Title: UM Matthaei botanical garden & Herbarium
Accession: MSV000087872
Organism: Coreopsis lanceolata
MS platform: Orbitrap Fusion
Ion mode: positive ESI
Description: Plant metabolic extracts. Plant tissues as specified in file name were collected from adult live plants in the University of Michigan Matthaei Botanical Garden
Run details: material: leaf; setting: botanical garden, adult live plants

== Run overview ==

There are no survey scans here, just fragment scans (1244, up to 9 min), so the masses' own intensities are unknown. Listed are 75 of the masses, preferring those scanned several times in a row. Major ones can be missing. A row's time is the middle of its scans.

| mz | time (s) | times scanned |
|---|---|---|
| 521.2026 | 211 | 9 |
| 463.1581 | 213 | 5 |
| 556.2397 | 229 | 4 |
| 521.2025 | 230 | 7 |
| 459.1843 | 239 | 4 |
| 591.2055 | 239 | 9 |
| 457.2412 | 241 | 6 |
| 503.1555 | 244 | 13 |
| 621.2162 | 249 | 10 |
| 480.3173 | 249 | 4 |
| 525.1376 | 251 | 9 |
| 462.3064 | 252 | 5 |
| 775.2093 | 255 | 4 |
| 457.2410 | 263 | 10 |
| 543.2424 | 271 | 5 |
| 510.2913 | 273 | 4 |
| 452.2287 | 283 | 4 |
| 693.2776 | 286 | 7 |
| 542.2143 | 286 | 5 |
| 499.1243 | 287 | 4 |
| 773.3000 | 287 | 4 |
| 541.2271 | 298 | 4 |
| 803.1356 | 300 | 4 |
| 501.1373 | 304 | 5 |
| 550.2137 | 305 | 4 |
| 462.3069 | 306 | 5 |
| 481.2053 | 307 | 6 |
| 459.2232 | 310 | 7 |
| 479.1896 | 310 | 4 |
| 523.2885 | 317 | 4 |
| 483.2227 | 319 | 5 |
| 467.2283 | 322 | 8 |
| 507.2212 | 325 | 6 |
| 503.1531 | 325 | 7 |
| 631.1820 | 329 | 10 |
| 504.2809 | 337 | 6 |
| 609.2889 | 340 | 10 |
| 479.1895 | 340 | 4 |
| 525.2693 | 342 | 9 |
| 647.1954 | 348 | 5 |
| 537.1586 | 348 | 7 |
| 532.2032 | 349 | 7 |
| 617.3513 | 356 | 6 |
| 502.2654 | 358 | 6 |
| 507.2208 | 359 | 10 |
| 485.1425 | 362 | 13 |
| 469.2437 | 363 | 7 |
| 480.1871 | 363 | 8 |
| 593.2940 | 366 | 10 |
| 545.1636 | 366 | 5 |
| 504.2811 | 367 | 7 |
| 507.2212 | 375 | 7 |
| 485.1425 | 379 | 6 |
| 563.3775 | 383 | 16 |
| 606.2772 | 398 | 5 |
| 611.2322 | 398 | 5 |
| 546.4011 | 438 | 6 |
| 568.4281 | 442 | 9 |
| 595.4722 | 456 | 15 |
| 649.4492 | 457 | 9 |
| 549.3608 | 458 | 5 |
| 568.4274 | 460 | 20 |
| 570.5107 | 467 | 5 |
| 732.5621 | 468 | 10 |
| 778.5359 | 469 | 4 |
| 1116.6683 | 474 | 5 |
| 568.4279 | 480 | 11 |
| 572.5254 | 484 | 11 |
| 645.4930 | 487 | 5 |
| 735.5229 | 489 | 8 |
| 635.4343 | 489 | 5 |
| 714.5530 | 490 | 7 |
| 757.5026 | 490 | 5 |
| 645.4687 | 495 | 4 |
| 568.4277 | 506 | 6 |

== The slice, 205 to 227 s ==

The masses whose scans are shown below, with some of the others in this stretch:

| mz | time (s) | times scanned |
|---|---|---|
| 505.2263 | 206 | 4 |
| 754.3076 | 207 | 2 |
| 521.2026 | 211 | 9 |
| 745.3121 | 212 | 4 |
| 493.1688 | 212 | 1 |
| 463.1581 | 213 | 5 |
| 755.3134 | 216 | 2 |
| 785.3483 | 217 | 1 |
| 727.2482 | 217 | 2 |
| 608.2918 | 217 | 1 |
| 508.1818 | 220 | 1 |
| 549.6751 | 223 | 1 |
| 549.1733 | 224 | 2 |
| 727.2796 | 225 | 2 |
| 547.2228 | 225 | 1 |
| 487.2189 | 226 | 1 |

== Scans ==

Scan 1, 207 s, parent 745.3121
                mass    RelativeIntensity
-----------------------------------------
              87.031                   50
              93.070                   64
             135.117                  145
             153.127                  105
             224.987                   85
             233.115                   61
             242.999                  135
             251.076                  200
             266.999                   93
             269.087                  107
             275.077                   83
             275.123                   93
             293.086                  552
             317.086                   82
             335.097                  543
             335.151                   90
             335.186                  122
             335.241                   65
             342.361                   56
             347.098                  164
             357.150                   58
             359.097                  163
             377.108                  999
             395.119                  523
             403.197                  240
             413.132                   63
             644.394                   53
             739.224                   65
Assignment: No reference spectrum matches. Formula: undetermined. Low-mass fragments fit 135.117 C10H15+, 93.070 C7H9+.

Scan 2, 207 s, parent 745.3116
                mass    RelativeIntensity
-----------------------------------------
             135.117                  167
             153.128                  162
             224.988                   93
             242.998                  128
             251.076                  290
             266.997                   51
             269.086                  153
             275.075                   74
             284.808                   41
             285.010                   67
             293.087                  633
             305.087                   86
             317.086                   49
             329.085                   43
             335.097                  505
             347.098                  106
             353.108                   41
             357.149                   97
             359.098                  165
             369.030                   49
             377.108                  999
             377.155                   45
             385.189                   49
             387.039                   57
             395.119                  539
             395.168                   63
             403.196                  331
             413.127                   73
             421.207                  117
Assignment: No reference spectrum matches. Formula: undetermined. Mass differences fit C12H20O10 to 421.207. Low-mass fragments fit 135.117 C10H15+.

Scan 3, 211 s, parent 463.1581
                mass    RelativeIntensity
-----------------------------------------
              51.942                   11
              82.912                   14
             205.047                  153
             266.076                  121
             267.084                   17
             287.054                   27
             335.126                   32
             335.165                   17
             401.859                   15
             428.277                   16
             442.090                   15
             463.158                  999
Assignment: Tentatively COc1cc(C(O)C(CO)Oc2c(OC)cc(C(O)C(O)CO)cc2OC)ccc1O (C21H28O10, [M+Na]+). Confidence 0.57.
Fragment ions: 463.158: precursor; 287.054: C13H12NaO6+ (C8H16O4 lost); 267.084: C11H16NaO6+ (C10H12O4 lost); 266.076: C11H15NaO6+•; 205.047: C9H10NaO4+
Ranked candidates for C21H28O10 [M+Na]+: COc1cc(C(O)C(CO)Oc2c(OC)cc(C(O)C(O)CO)cc2OC)ccc1O (57%); none of these (43%)

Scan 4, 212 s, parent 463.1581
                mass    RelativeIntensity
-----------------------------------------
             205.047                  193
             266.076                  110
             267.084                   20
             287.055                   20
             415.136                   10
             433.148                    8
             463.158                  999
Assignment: Tentatively COc1cc(C(O)C(CO)Oc2c(OC)cc(C(O)C(O)CO)cc2OC)ccc1O (C21H28O10, [M+Na]+). Confidence 0.60.
Fragment ions: 463.158: precursor; 433.148: C20H26NaO9+ (CH2O lost); 415.136: C20H24NaO8+ (CH4O2 lost); 267.084: C11H16NaO6+ (C10H12O4 lost); 266.076: C11H15NaO6+•; 205.047: C9H10NaO4+
Ranked candidates for C21H28O10 [M+Na]+: COc1cc(C(O)C(CO)Oc2c(OC)cc(C(O)C(O)CO)cc2OC)ccc1O (60%); none of these (40%)

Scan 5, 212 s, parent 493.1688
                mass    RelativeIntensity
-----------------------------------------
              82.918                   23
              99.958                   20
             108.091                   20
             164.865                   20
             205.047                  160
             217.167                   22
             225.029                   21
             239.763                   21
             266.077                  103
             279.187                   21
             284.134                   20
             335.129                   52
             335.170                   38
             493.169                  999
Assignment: Ion C22H30NaO11+, likely [M+Na]+ of C22H30O11; structure open. This scan alone may not settle the call. Confidence 0.91.
Fragment ions: 493.169: precursor; 335.129: C21H19O4+; 266.077: C11H15NaO6+•; 205.047: C9H10NaO4+
Ranked candidates for C22H30O11 [M+Na]+: COc1cc(C(O)C(CO)Oc2c(OC)cc(C(O)C(O)CO)cc2OC)cc(OC)c1O (in silico) (16%); none of these (84%)

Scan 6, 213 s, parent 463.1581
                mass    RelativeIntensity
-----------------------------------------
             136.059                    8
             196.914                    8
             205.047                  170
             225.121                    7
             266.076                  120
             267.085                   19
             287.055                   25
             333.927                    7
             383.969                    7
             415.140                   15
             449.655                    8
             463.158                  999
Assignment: Tentatively COc1cc(C(O)C(CO)Oc2c(OC)cc(C(O)C(O)CO)cc2OC)ccc1O (C21H28O10, [M+Na]+). Confidence 0.59.
Fragment ions: 463.158: precursor; 287.055: C13H12NaO6+ (C8H16O4 lost); 267.085: C11H16NaO6+ (C10H12O4 lost); 266.076: C11H15NaO6+•; 205.047: C9H10NaO4+
Ranked candidates for C21H28O10 [M+Na]+: COc1cc(C(O)C(CO)Oc2c(OC)cc(C(O)C(O)CO)cc2OC)ccc1O (59%); none of these (41%)

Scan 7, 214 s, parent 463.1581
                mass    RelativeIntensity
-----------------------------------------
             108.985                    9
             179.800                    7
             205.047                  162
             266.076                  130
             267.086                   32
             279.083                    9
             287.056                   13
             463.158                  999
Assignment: Tentatively COc1cc(C(O)C(CO)Oc2c(OC)cc(C(O)C(O)CO)cc2OC)ccc1O (C21H28O10, [M+Na]+). Confidence 0.60.
Fragment ions: 463.158: precursor; 266.076: C11H15NaO6+•; 205.047: C9H10NaO4+
Ranked candidates for C21H28O10 [M+Na]+: COc1cc(C(O)C(CO)Oc2c(OC)cc(C(O)C(O)CO)cc2OC)ccc1O (60%); none of these (40%)

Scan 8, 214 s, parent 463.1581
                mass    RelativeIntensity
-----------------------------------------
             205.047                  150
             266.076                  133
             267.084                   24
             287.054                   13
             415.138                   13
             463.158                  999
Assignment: Tentatively COc1cc(C(O)C(CO)Oc2c(OC)cc(C(O)C(O)CO)cc2OC)ccc1O (C21H28O10, [M+Na]+). Confidence 0.61.
Fragment ions: 463.158: precursor; 415.138: C20H24NaO8+ (CH4O2 lost); 287.054: C13H12NaO6+ (C8H16O4 lost); 267.084: C11H16NaO6+ (C10H12O4 lost); 266.076: C11H15NaO6+•; 205.047: C9H10NaO4+
Ranked candidates for C21H28O10 [M+Na]+: COc1cc(C(O)C(CO)Oc2c(OC)cc(C(O)C(O)CO)cc2OC)ccc1O (61%); none of these (39%)

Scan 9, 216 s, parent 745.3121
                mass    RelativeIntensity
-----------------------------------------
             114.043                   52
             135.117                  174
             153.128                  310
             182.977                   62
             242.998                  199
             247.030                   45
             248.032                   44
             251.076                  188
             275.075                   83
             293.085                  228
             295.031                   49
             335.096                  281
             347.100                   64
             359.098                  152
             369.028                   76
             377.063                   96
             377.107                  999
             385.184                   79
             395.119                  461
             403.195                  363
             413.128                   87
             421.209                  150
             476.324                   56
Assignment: Level 4: C25H54N4O19P+.
Fragment ions: 135.117: C10H15+

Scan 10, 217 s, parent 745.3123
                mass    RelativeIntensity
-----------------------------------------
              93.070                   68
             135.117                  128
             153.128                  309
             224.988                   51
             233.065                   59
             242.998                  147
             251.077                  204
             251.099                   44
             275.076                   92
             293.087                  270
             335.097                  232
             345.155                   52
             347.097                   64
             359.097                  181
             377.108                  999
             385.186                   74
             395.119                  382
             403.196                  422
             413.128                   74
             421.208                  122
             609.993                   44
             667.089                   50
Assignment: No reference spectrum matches. Formula: undetermined. Mass differences fit C12H20O10 to 421.208. Low-mass fragments fit 153.128 C10H17O+, 135.117 C10H15+, 93.070 C7H9+.

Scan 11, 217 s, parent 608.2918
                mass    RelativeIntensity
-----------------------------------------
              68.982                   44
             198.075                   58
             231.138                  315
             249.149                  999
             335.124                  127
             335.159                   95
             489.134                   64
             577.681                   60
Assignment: Best ion formula, uncertain: C27H46NO14+. Confidence 0.68.
Fragment ions: 249.149: C15H21O3+; 231.138: C15H19O2+

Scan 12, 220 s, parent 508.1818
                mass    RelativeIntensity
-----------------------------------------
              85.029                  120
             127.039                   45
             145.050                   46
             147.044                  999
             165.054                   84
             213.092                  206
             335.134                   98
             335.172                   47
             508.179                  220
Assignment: Best ion formula, uncertain: C24H30NO11+. Confidence 0.61.
Fragment ions: 508.179: precursor; 335.134: C14H23O9+ (C10H7NO2 lost); 213.092: C14H13O2+; 165.054: C9H9O3+; 147.044: C9H7O2+; 145.050: C6H9O4+; 127.039: C6H7O3+; 85.029: C4H5O2+

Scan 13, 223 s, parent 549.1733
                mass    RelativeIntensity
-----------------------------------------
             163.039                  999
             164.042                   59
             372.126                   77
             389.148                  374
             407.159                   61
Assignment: Best ion formula, uncertain: C25H34KO11+. Another ion of the same compound would help confirm this. Confidence 0.54.
Fragment ions: 163.039: C9H7O3+

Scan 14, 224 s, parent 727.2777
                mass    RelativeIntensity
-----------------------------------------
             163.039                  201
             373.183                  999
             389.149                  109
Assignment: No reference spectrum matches. Candidate ion formulas, none certain: C29H47N2O19+, score 0.11.

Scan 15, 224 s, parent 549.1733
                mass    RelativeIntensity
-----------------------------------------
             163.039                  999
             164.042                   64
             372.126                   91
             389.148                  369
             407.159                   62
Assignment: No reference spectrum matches. Candidate ion formulas, none certain: C25H29N2O12+, score 0.09.

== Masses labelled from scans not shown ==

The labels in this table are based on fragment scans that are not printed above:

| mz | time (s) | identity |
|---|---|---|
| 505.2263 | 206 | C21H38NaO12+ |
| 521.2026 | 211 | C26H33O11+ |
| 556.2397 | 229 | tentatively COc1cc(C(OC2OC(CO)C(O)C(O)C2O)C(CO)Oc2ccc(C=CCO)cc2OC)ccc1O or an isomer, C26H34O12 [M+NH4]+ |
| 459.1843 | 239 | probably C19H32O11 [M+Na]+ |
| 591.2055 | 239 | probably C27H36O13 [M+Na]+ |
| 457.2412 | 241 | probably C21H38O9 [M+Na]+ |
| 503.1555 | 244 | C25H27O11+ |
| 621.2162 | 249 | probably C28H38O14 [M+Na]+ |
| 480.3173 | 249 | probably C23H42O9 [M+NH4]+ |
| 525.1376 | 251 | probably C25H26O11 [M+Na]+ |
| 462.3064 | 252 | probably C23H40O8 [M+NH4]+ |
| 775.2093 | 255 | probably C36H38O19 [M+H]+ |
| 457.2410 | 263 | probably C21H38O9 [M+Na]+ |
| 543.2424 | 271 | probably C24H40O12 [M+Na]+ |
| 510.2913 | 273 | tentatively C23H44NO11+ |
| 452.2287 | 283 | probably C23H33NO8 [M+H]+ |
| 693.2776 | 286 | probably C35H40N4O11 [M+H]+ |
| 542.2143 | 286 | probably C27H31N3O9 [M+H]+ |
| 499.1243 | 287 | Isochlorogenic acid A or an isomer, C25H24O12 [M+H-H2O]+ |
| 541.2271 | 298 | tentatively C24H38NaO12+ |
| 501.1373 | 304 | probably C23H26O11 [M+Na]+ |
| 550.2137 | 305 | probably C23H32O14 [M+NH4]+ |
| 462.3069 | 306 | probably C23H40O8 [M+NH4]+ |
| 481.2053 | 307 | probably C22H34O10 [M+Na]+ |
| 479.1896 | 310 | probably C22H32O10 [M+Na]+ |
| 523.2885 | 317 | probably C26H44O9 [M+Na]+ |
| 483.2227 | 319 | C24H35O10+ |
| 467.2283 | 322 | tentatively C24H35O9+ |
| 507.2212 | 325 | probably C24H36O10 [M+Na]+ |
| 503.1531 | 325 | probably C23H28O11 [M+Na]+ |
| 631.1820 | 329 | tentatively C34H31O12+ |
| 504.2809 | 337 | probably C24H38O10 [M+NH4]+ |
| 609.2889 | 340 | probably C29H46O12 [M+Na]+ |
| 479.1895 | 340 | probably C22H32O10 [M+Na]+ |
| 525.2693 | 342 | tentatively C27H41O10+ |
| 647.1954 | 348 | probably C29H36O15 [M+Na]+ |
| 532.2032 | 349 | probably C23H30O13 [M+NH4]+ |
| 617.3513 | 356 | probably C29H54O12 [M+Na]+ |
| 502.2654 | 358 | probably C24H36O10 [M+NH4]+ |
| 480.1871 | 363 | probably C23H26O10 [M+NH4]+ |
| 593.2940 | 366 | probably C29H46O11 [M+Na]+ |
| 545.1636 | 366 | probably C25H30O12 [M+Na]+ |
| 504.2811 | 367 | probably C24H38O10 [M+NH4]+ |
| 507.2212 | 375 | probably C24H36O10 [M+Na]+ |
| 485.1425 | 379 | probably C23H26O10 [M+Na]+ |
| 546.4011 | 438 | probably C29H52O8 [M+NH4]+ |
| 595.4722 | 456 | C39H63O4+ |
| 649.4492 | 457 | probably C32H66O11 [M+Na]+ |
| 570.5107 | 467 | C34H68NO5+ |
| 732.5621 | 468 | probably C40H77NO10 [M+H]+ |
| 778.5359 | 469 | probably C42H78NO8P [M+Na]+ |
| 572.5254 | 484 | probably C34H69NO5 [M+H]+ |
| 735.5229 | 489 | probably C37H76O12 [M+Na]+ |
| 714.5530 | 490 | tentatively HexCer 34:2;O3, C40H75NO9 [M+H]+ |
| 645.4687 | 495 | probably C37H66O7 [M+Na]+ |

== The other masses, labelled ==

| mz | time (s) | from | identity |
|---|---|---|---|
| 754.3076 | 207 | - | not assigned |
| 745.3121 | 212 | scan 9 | C25H54N4O19P+ |
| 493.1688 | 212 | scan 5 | probably C22H30O11 [M+Na]+ |
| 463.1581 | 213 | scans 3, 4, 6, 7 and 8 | tentatively COc1cc(C(O)C(CO)Oc2c(OC)cc(C(O)C(O)CO)cc2OC)ccc1O, C21H28O10 [M+Na]+ |
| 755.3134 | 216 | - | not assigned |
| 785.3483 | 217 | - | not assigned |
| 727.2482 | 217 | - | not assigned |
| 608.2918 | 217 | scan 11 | tentatively C27H46NO14+ |
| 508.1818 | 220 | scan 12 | tentatively C24H30NO11+ |
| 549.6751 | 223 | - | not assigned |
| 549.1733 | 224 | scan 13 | tentatively C25H34KO11+ |
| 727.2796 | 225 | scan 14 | not assigned |
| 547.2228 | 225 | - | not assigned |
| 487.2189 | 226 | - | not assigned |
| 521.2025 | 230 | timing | probably [M+H-H2O]+ of the molecule that gives 556.2397 (C26H34O12) |
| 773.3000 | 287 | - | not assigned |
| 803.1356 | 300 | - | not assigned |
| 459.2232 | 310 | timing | probably [M+H]+ of the molecule that gives 481.2053 (C22H34O10) |
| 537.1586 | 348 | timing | probably [M+Na]+ of the molecule that gives 532.2032 (C23H30O13) |
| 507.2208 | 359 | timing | probably [M+Na]+ of the molecule that gives 502.2654 (C24H36O10) |
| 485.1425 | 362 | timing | probably [M+Na]+ of the molecule that gives 480.1871 (C23H26O10) |
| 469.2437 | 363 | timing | probably [M+H-H2O]+ of the molecule that gives 504.2811 (C24H38O10) |
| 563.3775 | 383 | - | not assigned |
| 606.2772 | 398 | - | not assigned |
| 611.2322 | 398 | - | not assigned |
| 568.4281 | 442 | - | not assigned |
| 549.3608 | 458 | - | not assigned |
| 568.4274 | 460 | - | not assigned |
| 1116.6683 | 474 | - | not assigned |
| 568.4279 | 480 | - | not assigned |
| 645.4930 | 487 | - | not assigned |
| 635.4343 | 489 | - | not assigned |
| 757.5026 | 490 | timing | probably [M+2Na-H]+ of the molecule that gives 735.5229 (C37H76O12) |
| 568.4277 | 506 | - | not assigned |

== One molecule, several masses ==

- At 229 s, 2 masses probably come from one molecule, tentatively COc1cc(C(OC2OC(CO)C(O)C(O)C2O)C(CO)Oc2ccc(C=CCO)cc2OC)ccc1O or an isomer (C26H34O12): 556.2397 [M+NH4]+ and 521.2025 [M+H-H2O]+.
- At 307 s, 2 masses probably come from one molecule, C22H34O10: 481.2053 [M+Na]+ and 459.2232 [M+H]+.
- At 349 s, 2 masses probably come from one molecule, C23H30O13: 532.2032 [M+NH4]+ and 537.1586 [M+Na]+.
- At 358 s, 2 masses probably come from one molecule, C24H36O10: 502.2654 [M+NH4]+ and 507.2208 [M+Na]+.
- At 363 s, 2 masses probably come from one molecule, C23H26O10: 480.1871 [M+NH4]+ and 485.1425 [M+Na]+.
- At 367 s, 2 masses probably come from one molecule, C24H38O10: 504.2811 [M+NH4]+ and 469.2437 [M+H-H2O]+.
- At 489 s, 2 masses probably come from one molecule, C37H76O12: 735.5229 [M+Na]+ and 757.5026 [M+2Na-H]+.